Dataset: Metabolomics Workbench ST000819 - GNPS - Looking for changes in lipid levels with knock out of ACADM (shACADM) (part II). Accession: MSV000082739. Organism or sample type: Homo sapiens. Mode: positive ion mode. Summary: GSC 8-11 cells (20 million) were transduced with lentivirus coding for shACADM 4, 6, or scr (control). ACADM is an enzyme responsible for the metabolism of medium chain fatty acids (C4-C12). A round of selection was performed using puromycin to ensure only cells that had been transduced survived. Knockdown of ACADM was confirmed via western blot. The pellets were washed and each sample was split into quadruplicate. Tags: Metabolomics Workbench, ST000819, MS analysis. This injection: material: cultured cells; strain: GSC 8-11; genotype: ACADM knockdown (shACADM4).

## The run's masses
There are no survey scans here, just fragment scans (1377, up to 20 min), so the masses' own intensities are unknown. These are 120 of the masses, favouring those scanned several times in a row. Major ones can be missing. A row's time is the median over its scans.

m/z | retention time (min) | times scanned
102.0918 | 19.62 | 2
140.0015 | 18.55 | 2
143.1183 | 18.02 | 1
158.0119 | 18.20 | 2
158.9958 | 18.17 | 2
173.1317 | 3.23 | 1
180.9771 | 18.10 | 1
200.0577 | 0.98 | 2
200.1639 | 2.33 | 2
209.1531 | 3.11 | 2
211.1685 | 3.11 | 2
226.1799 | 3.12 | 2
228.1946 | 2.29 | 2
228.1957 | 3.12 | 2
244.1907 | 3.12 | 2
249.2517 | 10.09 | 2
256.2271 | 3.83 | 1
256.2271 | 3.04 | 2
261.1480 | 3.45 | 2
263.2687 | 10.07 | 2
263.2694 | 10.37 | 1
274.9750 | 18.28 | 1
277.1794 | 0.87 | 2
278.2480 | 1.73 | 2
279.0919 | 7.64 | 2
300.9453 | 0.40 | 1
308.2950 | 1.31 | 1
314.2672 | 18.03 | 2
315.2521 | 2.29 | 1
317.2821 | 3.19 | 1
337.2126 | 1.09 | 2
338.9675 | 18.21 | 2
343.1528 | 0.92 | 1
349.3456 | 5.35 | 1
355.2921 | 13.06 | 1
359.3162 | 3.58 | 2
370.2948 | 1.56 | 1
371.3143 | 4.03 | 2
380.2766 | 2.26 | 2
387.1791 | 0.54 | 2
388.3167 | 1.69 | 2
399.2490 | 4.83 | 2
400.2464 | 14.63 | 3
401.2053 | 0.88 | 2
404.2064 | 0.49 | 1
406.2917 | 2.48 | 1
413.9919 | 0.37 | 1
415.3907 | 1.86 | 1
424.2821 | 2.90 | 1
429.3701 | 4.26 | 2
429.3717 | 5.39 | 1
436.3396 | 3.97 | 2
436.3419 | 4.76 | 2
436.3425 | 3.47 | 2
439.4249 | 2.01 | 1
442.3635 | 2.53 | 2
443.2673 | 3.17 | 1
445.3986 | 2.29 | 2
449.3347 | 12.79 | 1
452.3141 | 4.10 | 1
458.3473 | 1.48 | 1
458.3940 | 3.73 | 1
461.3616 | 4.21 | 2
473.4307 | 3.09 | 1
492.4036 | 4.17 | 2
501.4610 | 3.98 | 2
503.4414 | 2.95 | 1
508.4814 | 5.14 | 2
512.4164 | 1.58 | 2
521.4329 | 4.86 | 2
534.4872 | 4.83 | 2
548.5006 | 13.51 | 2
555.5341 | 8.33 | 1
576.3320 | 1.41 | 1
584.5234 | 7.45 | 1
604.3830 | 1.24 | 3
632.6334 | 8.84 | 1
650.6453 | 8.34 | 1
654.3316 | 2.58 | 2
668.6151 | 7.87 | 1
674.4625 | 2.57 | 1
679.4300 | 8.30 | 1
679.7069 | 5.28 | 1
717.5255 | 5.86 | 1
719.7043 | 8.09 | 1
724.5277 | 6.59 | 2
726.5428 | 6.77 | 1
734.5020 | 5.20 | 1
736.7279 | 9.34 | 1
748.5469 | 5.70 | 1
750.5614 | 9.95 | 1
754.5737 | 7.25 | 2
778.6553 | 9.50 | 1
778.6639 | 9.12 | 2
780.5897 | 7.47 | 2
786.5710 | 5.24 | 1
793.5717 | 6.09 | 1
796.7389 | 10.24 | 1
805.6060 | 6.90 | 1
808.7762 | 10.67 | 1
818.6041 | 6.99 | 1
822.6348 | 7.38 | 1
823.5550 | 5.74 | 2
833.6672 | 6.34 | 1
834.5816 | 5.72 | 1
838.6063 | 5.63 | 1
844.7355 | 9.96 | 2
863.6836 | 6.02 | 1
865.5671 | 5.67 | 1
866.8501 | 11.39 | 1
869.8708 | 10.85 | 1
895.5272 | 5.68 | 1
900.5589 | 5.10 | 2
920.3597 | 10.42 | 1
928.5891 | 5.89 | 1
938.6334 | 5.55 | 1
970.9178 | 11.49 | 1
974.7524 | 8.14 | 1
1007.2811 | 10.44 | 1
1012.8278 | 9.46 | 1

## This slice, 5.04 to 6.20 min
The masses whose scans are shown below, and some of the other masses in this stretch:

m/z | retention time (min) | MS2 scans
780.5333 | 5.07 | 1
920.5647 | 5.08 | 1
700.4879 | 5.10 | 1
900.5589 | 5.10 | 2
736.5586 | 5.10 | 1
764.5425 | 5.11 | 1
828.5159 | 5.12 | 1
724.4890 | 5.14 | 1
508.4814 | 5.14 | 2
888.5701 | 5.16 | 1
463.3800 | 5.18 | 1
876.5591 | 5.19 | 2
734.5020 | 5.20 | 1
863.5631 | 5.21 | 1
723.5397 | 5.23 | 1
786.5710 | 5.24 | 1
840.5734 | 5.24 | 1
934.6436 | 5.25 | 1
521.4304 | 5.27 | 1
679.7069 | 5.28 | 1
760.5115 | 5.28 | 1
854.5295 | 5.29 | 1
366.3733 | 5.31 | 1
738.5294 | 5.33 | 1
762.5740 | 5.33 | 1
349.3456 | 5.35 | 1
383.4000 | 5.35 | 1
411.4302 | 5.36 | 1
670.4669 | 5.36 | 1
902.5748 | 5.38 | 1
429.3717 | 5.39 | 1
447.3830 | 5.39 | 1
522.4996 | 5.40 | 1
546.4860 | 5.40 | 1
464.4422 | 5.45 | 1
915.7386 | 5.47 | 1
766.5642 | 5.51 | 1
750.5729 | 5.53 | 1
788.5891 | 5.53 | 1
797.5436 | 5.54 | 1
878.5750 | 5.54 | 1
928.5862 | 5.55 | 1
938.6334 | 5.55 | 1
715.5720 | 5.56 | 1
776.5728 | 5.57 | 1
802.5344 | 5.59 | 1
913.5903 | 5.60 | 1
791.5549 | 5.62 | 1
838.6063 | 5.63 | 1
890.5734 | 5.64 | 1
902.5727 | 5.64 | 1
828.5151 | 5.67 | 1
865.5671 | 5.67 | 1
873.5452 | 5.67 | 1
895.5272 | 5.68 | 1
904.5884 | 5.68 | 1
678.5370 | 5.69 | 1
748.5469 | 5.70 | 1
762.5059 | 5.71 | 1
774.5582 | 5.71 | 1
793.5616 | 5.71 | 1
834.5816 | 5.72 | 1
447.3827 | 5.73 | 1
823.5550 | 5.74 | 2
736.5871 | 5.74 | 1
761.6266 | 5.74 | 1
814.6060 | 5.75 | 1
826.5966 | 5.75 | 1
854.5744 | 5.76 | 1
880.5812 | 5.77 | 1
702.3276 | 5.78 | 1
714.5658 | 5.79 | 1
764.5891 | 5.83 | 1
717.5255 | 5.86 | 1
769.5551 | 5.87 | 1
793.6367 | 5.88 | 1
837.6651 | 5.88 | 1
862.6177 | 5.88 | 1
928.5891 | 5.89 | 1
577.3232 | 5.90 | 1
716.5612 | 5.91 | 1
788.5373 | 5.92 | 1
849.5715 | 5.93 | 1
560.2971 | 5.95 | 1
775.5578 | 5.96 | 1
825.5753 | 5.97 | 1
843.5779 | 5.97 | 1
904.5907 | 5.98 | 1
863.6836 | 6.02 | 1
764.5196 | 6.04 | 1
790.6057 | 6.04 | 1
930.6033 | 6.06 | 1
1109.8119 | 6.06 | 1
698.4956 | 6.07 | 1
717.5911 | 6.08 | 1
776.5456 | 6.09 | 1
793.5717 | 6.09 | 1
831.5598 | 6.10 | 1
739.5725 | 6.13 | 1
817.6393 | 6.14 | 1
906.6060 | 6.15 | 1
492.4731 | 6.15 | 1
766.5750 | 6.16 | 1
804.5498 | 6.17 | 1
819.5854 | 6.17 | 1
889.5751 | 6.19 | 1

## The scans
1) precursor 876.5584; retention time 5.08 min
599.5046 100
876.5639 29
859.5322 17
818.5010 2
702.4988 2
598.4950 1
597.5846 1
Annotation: Level 3: PI 36:4 | C45H79O13P | [M+NH4]+.
Peak formulas, by exact mass:
  599.5046 = C39H67O4+
  859.5322 = C45H80O13P+ (loss of NH3)
  876.5639 = C45H83NO13P+ (precursor)

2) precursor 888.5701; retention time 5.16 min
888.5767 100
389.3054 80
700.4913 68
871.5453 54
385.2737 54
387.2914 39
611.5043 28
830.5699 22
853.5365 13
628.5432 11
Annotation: Best ion formula, uncertain: C50H81NO10P+. The selected precursor is its M+2 isotope peak. (p = 0.58)

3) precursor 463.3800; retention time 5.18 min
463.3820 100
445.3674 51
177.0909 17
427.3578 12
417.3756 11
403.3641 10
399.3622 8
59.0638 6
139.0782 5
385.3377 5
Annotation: Mass differences fit H2O to 445.3674, 2 H2O to 427.3578, CH2O2 to 417.3756, CH2O2 + H2O to 399.3622. Ranked ion formulas (unconfirmed): C29H51O4+, score 0.75. Top candidate: [M+H]+ of C29H50O4. If C29H51O4+: peaks explained: 445.3674 C29H49O3+, 427.3578 C29H47O2+, 399.3622 C28H47O+, 177.0909 C11H13O2+. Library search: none.

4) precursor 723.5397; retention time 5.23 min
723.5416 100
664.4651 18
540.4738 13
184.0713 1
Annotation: C39H77N2NaO6P+; most likely C39H77N2O6P as [M+Na]+. No structure assigned. (p = 0.84). Likely class: Sphingolipids.
Peak formulas, by exact mass:
  664.4651 = C36H68NNaO6P+ (loss of C3H9N)
  723.5416 = C39H77N2NaO6P+ (precursor)

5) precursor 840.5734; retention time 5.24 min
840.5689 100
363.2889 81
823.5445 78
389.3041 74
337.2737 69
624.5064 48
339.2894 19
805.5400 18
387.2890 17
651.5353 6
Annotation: Best ion formula, uncertain: C46H83NO10P+.
Peak formulas, by exact mass:
  337.2737 = C21H37O3+
  339.2894 = C21H39O3+
  363.2889 = C23H39O3+
  387.2890 = C25H39O3+
  389.3041 = C25H41O3+
  805.5400 = C46H78O9P+ (loss of H2O + NH3)
  823.5445 = C46H80O10P+ (loss of NH3)
  840.5689 = C46H83NO10P+ (precursor)

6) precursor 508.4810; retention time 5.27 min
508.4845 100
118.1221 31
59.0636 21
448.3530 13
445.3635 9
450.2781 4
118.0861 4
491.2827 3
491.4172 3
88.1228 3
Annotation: By mass alone: 118.1221 C6H16NO+, 118.0861 C5H12NO2+. No confident formula. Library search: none.

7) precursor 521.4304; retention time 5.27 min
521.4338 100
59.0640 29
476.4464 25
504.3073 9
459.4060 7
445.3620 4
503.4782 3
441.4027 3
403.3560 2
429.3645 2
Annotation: Best ion formula, uncertain: C31H57N2O4+. Another ion of the same compound would help confirm this.

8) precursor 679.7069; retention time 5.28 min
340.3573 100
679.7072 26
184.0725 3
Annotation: Best ion formula, uncertain: C44H91N2O2+. (p = 0.58).
Peak formulas, by exact mass:
  340.3573 = C22H46NO+
  679.7072 = C44H91N2O2+ (precursor)

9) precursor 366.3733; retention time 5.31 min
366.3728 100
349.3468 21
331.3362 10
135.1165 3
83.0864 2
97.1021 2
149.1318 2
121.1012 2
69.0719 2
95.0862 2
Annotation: Ion formula C24H48NO+; adduct and structure open. This scan alone may not settle the call. (p = 0.92).
Peak formulas, by exact mass:
  83.0864 = C6H11+
  95.0862 = C7H11+
  97.1021 = C7H13+
  121.1012 = C9H13+
  135.1165 = C10H15+
  149.1318 = C11H17+
  331.3362 = C24H43+ (loss of H2O + NH3)
  349.3468 = C24H45O+ (loss of NH3)
  366.3728 = C24H48NO+ (precursor)

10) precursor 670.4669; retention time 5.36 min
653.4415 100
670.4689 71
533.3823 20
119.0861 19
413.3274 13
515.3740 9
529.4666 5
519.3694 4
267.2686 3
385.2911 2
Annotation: C40H64NO7+; most likely C40H60O7 as [M+NH4]+. No structure assigned. (p = 0.79).
Peak formulas, by exact mass:
  119.0861 = C9H11+
  413.3274 = C24H45O5+
  515.3740 = C32H51O5+
  533.3823 = C32H53O6+
  653.4415 = C40H61O7+ (loss of NH3)
  670.4689 = C40H64NO7+ (precursor)

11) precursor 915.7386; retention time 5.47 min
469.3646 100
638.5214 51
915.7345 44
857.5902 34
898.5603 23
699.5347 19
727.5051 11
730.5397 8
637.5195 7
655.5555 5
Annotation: C58H100NaO6+; most likely C29H50O3 as [2M+Na]+. No structure assigned. Another ion of the same compound would help confirm this. (p = 0.74).
Peak formulas, by exact mass:
  638.5214 = C40H71NaO4+•
  699.5347 = C45H72NaO4+
  915.7345 = C58H100NaO6+ (precursor)

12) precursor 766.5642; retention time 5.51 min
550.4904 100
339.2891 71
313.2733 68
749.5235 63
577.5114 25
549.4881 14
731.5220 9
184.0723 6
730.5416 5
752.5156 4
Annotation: C40H81NO10P+; most likely C40H77O10P as [M+NH4]+. No structure assigned. (p = 0.85).
Peak formulas, by exact mass:
  184.0723 = C5H15NO4P+
  313.2733 = C19H37O3+
  339.2891 = C21H39O3+
  549.4881 = C35H65O4+
  730.5416 = C40H77NO8P+ (loss of 2 H2O)
  731.5220 = C40H76O9P+ (loss of H2O + NH3)

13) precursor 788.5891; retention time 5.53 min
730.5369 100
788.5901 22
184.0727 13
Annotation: Best ion formula, uncertain: C42H83N3O8P+. (p = 0.58).
Peak formulas, by exact mass:
  730.5369 = C40H77NO8P+ (loss of C2H6N2)
  788.5901 = C42H83N3O8P+ (precursor)
Structure candidates for C42H82N3O8P [M+H]+, most likely first:
  CCCCCCCCCCCCCCCC(=O)OCC(COP(=O)([O-])OCC[N+](C)(C)C)OC(=O)CCCCCCCCCCCCC1(CCCC)N=N1, p=0.14
  CCCCCCCCCCCCCCCCCC(=O)OCC(COP(=O)([O-])OCC[N+](C)(C)C)OC(=O)CCCCCCCCCCC1(CCCC)N=N1, p=0.05
  CCCCCCCCCCCCCCCCCC(=O)OCC(COP(=O)([O-])OCC[N+](C)(C)C)OC(=O)CCCCC1(CCCCCCCCCC)N=N1, p=0.03
  other, p=0.78

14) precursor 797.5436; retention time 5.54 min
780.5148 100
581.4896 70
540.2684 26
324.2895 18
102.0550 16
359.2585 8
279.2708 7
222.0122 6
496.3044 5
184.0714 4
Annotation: Mass differences fit NH3 to 780.5148. By mass alone: 102.0550 C4H8NO2+. No confident formula. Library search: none.

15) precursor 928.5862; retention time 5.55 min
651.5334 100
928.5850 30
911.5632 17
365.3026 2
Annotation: Tentatively the lipid PI 40:6 (C49H83O13P, [M+NH4]+). (p = 0.58).
Peak formulas, by exact mass:
  911.5632 = C49H84O13P+ (loss of NH3)
  928.5850 = C49H87NO13P+ (precursor)

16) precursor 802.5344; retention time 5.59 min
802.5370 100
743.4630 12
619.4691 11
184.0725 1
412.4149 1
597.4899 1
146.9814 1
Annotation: Probably PC 36:5, C44H78NO8P, as [M+Na]+. (p = 0.86).
Peak formulas, by exact mass:
  146.9814 = C2H5NaO4P+
  412.4149 = C26H54NO2+
  743.4630 = C41H69NaO8P+ (loss of C3H9N)
  802.5370 = C44H78NNaO8P+ (precursor)

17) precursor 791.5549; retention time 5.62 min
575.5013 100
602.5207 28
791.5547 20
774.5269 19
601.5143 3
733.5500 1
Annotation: Best ion formula, uncertain: C41H80N2O10P+. Another ion of the same compound would help confirm this. (p = 0.54).
Peak formulas, by exact mass:
  774.5269 = C41H77NO10P+ (loss of NH3)
  791.5547 = C41H80N2O10P+ (precursor)

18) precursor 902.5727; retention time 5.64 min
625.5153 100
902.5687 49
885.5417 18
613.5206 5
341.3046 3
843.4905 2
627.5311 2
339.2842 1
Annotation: Level 3: PI 38:5 | C47H81O13P | [M+NH4]+. Only the total of carbons and double bonds is known.
Peak formulas, by exact mass:
  613.5206 = C40H69O4+
  902.5687 = C47H85NO13P+ (precursor)

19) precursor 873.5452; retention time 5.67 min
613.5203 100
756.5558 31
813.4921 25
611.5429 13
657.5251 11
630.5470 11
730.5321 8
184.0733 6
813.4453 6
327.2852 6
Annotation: Probably PI 37:4, C46H81O13P, as [M+H]+. This scan alone may not settle the call. (p = 0.84).
Peak formulas, by exact mass:
  611.5429 = C41H71O3+
  613.5203 = C40H69O4+
  813.4921 = C43H74O12P+ (loss of C3H8O)

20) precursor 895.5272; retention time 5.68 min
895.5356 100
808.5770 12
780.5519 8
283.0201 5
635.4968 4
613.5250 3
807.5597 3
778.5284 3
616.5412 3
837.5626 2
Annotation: Comes out with scan 19, and together they fit one molecule, C46H81O13P, as [M+H]+ there and [M+Na]+ here. So this ion is probably C46H81NaO13P+.

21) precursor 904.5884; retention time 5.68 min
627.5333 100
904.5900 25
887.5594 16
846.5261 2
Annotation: Probably PI 38:4, C47H83O13P, as [M+NH4]+. (p = 0.82).
Peak formulas, by exact mass:
  627.5333 = C41H71O4+
  887.5594 = C47H84O13P+ (loss of NH3)
  904.5900 = C47H87NO13P+ (precursor)

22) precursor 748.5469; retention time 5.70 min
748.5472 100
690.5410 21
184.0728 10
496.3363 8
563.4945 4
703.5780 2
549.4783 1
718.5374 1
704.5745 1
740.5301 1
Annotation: Ranked ion formulas (unconfirmed): C40H79NO9P+, score 0.63. Top candidate: [M+H]+ of C40H78NO9P. If C40H79NO9P+: fragments: 718.5374 C39H77NO8P+, 690.5410 C38H77NO7P+, 496.3363 C24H51NO7P+, 184.0728 C5H15NO4P+. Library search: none.

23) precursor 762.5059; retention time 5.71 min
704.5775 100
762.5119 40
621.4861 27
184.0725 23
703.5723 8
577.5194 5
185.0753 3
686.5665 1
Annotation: Ion formula C43H73NO8P+; adduct and structure open.

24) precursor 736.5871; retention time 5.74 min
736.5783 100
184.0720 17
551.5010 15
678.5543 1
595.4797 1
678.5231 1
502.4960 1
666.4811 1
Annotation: Ranked ion formulas (unconfirmed): C47H78NO5+, score 0.41. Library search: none.

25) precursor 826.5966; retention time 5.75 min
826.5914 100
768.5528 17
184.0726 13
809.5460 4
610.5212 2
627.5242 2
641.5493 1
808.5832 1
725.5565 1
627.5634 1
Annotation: Tentatively the lipid PC 38:4;O (C46H84NO9P, [M+H]+). This scan alone may not settle the call. (p = 0.61).
Peak formulas, by exact mass:
  184.0726 = C5H15NO4P+
  610.5212 = C40H68NO3+
  641.5493 = C42H73O4+
  768.5528 = C43H79NO8P+ (loss of C3H6O)
  808.5832 = C46H83NO8P+ (loss of H2O)
  826.5914 = C46H85NO9P+ (precursor)

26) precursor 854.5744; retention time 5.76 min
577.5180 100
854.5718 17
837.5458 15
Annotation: C43H85NO13P+; most likely C43H81O13P as [M+NH4]+. No structure assigned. (p = 1.00).
Peak formulas, by exact mass:
  577.5180 = C37H69O4+
  837.5458 = C43H82O13P+ (loss of NH3)
  854.5718 = C43H85NO13P+ (precursor)

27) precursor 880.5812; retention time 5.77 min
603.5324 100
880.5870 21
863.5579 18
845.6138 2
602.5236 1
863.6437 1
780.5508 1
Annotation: Tentatively the lipid PI 36:3 (C45H81O13P, [M+NH4]+). The selected precursor is its M+2 isotope peak. (p = 0.52)

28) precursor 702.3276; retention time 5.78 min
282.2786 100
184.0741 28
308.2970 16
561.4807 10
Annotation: Best ion formula, uncertain: C41H44N5O6+.

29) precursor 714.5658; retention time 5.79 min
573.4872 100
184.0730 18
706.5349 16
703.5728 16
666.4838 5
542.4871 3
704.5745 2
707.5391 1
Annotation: Ranked ion formulas (unconfirmed): C44H76NO6+, score 0.10. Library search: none.

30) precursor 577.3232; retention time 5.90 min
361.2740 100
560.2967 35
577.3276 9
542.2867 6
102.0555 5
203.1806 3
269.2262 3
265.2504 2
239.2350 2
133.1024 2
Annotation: Mass differences fit NH3 to 560.2967. By mass alone: 102.0555 C4H8NO2+. No confident formula. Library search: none.

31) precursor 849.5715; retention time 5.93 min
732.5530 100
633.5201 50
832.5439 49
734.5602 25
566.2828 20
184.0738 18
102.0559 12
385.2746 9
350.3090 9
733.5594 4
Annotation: Mass differences fit NH3 to 832.5439. By mass alone: 102.0559 C4H8NO2+. No confident formula. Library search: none.

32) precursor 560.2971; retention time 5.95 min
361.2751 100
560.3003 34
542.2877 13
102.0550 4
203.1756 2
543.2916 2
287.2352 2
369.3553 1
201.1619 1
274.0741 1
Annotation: Mass differences fit H2O to 542.2877. Ranked ion formulas (unconfirmed): C32H43NNaO6+, score 0.43. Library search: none.

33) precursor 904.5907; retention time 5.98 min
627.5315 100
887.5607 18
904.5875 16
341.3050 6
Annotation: C47H87NO13P+; most likely C47H83O13P as [M+NH4]+. No structure assigned. (p = 0.99).
Peak formulas, by exact mass:
  341.3050 = C21H41O3+
  627.5315 = C41H71O4+
  887.5607 = C47H84O13P+ (loss of NH3)
  904.5875 = C47H87NO13P+ (precursor)

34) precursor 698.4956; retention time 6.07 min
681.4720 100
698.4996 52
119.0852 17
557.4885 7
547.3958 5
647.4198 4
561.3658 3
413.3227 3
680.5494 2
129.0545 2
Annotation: Best ion formula, uncertain: C42H68NO7+. (p = 0.58).
Peak formulas, by exact mass:
  119.0852 = C9H11+
  547.3958 = C33H55O6+
  681.4720 = C42H65O7+ (loss of NH3)
  698.4996 = C42H68NO7+ (precursor)
Structure candidates for C42H64O7 [M+NH4]+, most likely first:
  CCCCCCCCCCCCCCCCCC(=O)OCC(O)C1OC(c2ccc(C)c(C)c2)OC2COC(c3ccc(C)c(C)c3)OC21, p=0.14
  other, p=0.86

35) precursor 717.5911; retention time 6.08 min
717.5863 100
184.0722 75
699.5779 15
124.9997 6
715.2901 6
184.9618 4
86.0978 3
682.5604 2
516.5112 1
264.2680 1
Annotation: Level 3: SM 35:1;O2 | C40H81N2O6P | [M+H]+. Only the total of carbons and double bonds is known.
Peak formulas, by exact mass:
  124.9997 = C2H6O4P+
  184.0722 = C5H15NO4P+
  699.5779 = C40H80N2O5P+ (loss of H2O)
  717.5863 = C40H82N2O6P+ (precursor)

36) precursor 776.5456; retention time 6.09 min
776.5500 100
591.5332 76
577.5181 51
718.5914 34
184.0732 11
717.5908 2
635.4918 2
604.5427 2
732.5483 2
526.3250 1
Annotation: Lipid: PS 35:1 (C41H78NO10P, [M+H]+).
Peak formulas, by exact mass:
  577.5181 = C37H69O4+
  591.5332 = C38H71O4+
  776.5500 = C41H79NO10P+ (precursor)

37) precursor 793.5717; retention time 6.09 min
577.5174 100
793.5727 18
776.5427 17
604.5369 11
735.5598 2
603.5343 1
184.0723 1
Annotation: Elutes with scan 36, and together they fit one molecule, C41H78NO10P, as [M+H]+ there and [M+NH4]+ here. The ion is then C41H82N2O10P+.
Peak formulas, by exact mass:
  776.5427 = C41H79NO10P+ (loss of NH3)
  793.5727 = C41H82N2O10P+ (precursor)

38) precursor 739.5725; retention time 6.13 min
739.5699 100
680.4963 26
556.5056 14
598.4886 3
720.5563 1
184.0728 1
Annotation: Elutes with scan 35, and together they fit one molecule, C40H81N2O6P, as [M+H]+ there and [M+Na]+ here. So this ion is probably C40H81N2NaO6P+.
Peak formulas, by exact mass:
  680.4963 = C37H72NNaO6P+ (loss of C3H9N)
  739.5699 = C40H81N2NaO6P+ (precursor)

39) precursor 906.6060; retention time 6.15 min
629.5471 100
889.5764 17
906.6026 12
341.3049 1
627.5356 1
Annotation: Tentatively the lipid PI 38:3 (C47H85O13P, [M+NH4]+). (p = 0.50).
Peak formulas, by exact mass:
  629.5471 = C41H73O4+
  889.5764 = C47H86O13P+ (loss of NH3)
  906.6026 = C47H89NO13P+ (precursor)

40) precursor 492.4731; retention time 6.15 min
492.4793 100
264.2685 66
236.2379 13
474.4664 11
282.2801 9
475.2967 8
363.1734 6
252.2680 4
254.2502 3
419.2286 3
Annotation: Tentatively the lipid Cer 32:1;O2 (C32H63NO3, [M+H-H2O]+). (p = 0.58).
Peak formulas, by exact mass:
  236.2379 = C16H30N+
  252.2680 = C17H34N+
  264.2685 = C18H34N+
  282.2801 = C18H36NO+
  474.4664 = C32H60NO+ (loss of H2O)
  492.4793 = C32H62NO2+ (precursor)

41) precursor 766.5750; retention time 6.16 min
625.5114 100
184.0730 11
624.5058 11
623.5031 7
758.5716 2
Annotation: Best ion formula, uncertain: C44H81NO7P+. (p = 0.82).
Peak formulas, by exact mass:
  184.0730 = C5H15NO4P+

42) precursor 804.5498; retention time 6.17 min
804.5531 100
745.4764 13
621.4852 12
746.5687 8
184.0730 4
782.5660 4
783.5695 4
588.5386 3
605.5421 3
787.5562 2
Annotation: Probably PC 38:7, C46H78NO8P, as [M+H]+. (p = 0.75).
Peak formulas, by exact mass:
  184.0730 = C5H15NO4P+
  745.4764 = C43H70O8P+ (loss of C3H9N)
  804.5531 = C46H79NO8P+ (precursor)

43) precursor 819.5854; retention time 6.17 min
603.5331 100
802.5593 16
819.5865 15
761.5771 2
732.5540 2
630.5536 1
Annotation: Best ion formula, uncertain: C43H84N2O10P+. (p = 0.65).
Peak formulas, by exact mass:
  802.5593 = C43H81NO10P+ (loss of NH3)
  819.5865 = C43H84N2O10P+ (precursor)
Structure candidates for C43H80NO10P [M+NH4]+, most likely first:
  CCCCCCCCC=CCCCCCCCC(=O)OCC(COP(=O)(O)OCC(N)C(=O)OC)OC(=O)CCCCCCCC=CCCCCCCCC, p=0.46
  other, p=0.54

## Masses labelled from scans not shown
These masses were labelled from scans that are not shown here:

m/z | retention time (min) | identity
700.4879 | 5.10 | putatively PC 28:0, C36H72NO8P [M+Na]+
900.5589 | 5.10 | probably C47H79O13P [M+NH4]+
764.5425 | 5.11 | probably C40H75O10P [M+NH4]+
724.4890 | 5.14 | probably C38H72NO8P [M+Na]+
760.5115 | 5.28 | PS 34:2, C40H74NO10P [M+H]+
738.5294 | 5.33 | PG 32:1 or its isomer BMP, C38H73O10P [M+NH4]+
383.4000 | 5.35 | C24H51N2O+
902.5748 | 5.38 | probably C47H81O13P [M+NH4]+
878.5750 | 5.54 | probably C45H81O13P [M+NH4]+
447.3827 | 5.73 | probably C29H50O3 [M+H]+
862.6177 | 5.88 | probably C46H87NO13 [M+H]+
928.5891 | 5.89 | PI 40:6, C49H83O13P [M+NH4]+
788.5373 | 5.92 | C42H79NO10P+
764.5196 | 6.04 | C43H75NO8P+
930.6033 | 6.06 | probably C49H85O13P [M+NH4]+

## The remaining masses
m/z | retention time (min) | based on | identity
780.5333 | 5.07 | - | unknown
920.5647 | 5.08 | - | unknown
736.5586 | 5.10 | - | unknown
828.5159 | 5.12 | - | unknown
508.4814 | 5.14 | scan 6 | unknown
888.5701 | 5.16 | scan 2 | perhaps an isotope peak of C50H81NO10P+
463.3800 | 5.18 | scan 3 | unknown
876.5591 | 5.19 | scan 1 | PI 36:4, C45H79O13P [M+NH4]+
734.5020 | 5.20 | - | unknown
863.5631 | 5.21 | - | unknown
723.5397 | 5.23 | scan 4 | probably C39H77N2O6P [M+Na]+
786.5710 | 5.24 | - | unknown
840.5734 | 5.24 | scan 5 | tentatively C46H83NO10P+
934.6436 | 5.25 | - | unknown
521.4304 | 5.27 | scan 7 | tentatively C31H57N2O4+
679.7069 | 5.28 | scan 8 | tentatively C44H91N2O2+
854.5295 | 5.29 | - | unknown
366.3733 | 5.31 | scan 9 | probably C24H48NO+
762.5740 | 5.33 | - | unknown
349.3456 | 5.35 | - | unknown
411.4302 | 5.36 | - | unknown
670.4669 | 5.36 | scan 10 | probably C40H60O7 [M+NH4]+
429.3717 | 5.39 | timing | probably [M+H-H2O]+ of the molecule that gives 915.7386 (C29H50O3)
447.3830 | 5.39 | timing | probably [M+H]+ of the molecule that gives 915.7386 (C29H50O3)
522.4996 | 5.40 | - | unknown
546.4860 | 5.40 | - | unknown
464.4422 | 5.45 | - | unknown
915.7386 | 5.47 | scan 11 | probably C29H50O3 [2M+Na]+
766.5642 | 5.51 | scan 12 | probably C40H77O10P [M+NH4]+
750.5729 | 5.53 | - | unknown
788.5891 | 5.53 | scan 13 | tentatively C42H83N3O8P+
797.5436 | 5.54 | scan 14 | unknown
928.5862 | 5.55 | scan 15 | tentatively PI 40:6, C49H83O13P [M+NH4]+
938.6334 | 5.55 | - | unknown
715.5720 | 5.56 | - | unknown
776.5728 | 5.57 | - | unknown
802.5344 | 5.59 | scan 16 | likely PC 36:5, C44H78NO8P [M+Na]+
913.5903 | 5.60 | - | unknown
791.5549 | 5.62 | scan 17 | tentatively C41H80N2O10P+
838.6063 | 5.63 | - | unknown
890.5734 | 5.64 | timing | probably [M+NH4]+ of the molecule that gives 873.5452 (likely PI 37:4)
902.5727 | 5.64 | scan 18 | PI 38:5, C47H81O13P [M+NH4]+
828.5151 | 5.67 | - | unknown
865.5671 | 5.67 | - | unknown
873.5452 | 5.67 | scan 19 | likely PI 37:4, C46H81O13P [M+H]+
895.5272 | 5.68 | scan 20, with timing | probably [M+Na]+ of the molecule that gives 873.5452 (likely PI 37:4)
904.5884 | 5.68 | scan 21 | likely PI 38:4, C47H83O13P [M+NH4]+
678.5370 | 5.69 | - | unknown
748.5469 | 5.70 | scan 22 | unknown
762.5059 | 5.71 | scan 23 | probably C43H73NO8P+
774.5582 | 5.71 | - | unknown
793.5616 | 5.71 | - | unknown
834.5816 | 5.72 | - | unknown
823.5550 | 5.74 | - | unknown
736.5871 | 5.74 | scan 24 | unknown
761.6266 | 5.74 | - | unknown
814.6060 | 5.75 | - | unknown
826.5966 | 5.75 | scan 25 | tentatively PC 38:4;O, C46H84NO9P [M+H]+
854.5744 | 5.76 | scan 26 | probably C43H81O13P [M+NH4]+
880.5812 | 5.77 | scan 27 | perhaps an isotope peak of C45H85NO13P+
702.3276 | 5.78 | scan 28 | tentatively C41H44N5O6+
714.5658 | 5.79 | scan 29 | unknown
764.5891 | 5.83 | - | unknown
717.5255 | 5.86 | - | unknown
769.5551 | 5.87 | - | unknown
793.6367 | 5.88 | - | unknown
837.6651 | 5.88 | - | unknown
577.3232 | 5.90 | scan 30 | unknown
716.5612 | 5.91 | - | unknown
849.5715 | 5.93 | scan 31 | unknown
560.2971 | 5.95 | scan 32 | unknown
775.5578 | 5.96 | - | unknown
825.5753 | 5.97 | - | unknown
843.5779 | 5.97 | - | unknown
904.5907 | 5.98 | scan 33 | probably C47H83O13P [M+NH4]+
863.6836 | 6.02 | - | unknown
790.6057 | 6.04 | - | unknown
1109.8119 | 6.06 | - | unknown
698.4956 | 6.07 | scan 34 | tentatively C42H68NO7+
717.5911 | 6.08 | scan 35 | SM 35:1;O2, C40H81N2O6P [M+H]+
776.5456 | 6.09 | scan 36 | PS 35:1, C41H78NO10P [M+H]+
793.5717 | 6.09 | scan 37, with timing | probably [M+NH4]+ of the molecule that gives 776.5456 (PS 35:1)
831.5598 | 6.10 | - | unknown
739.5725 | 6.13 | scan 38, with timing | probably [M+Na]+ of the molecule that gives 717.5911 (SM 35:1;O2)
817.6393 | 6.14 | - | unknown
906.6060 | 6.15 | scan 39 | tentatively PI 38:3, C47H85O13P [M+NH4]+
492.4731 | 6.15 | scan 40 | tentatively Cer 32:1;O2, C32H63NO3 [M+H-H2O]+
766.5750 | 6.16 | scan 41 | tentatively C44H81NO7P+
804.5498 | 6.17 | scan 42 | likely PC 38:7, C46H78NO8P [M+H]+
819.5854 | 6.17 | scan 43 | tentatively C43H84N2O10P+
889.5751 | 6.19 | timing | probably [M+H]+ of the molecule that gives 906.6060 (tentatively PI 38:3)

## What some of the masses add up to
- At 5.47 min, 3 masses probably come from one molecule, C29H50O3: 915.7386 [2M+Na]+, 447.3830 [M+H]+ and 429.3717 [M+H-H2O]+.
- At 5.67 min, 3 masses probably come from one molecule, likely PI 37:4 (C46H81O13P): 873.5452 [M+H]+, 895.5272 [M+Na]+ and 890.5734 [M+NH4]+.
- At 6.08 min, 2 masses probably come from one molecule, SM 35:1;O2 (C40H81N2O6P): 717.5911 [M+H]+ and 739.5725 [M+Na]+.
- At 6.09 min, 2 masses probably come from one molecule, PS 35:1 (C41H78NO10P): 776.5456 [M+H]+ and 793.5717 [M+NH4]+.
- At 6.15 min, 2 masses probably come from one molecule, tentatively PI 38:3 (C47H85O13P): 906.6060 [M+NH4]+ and 889.5751 [M+H]+.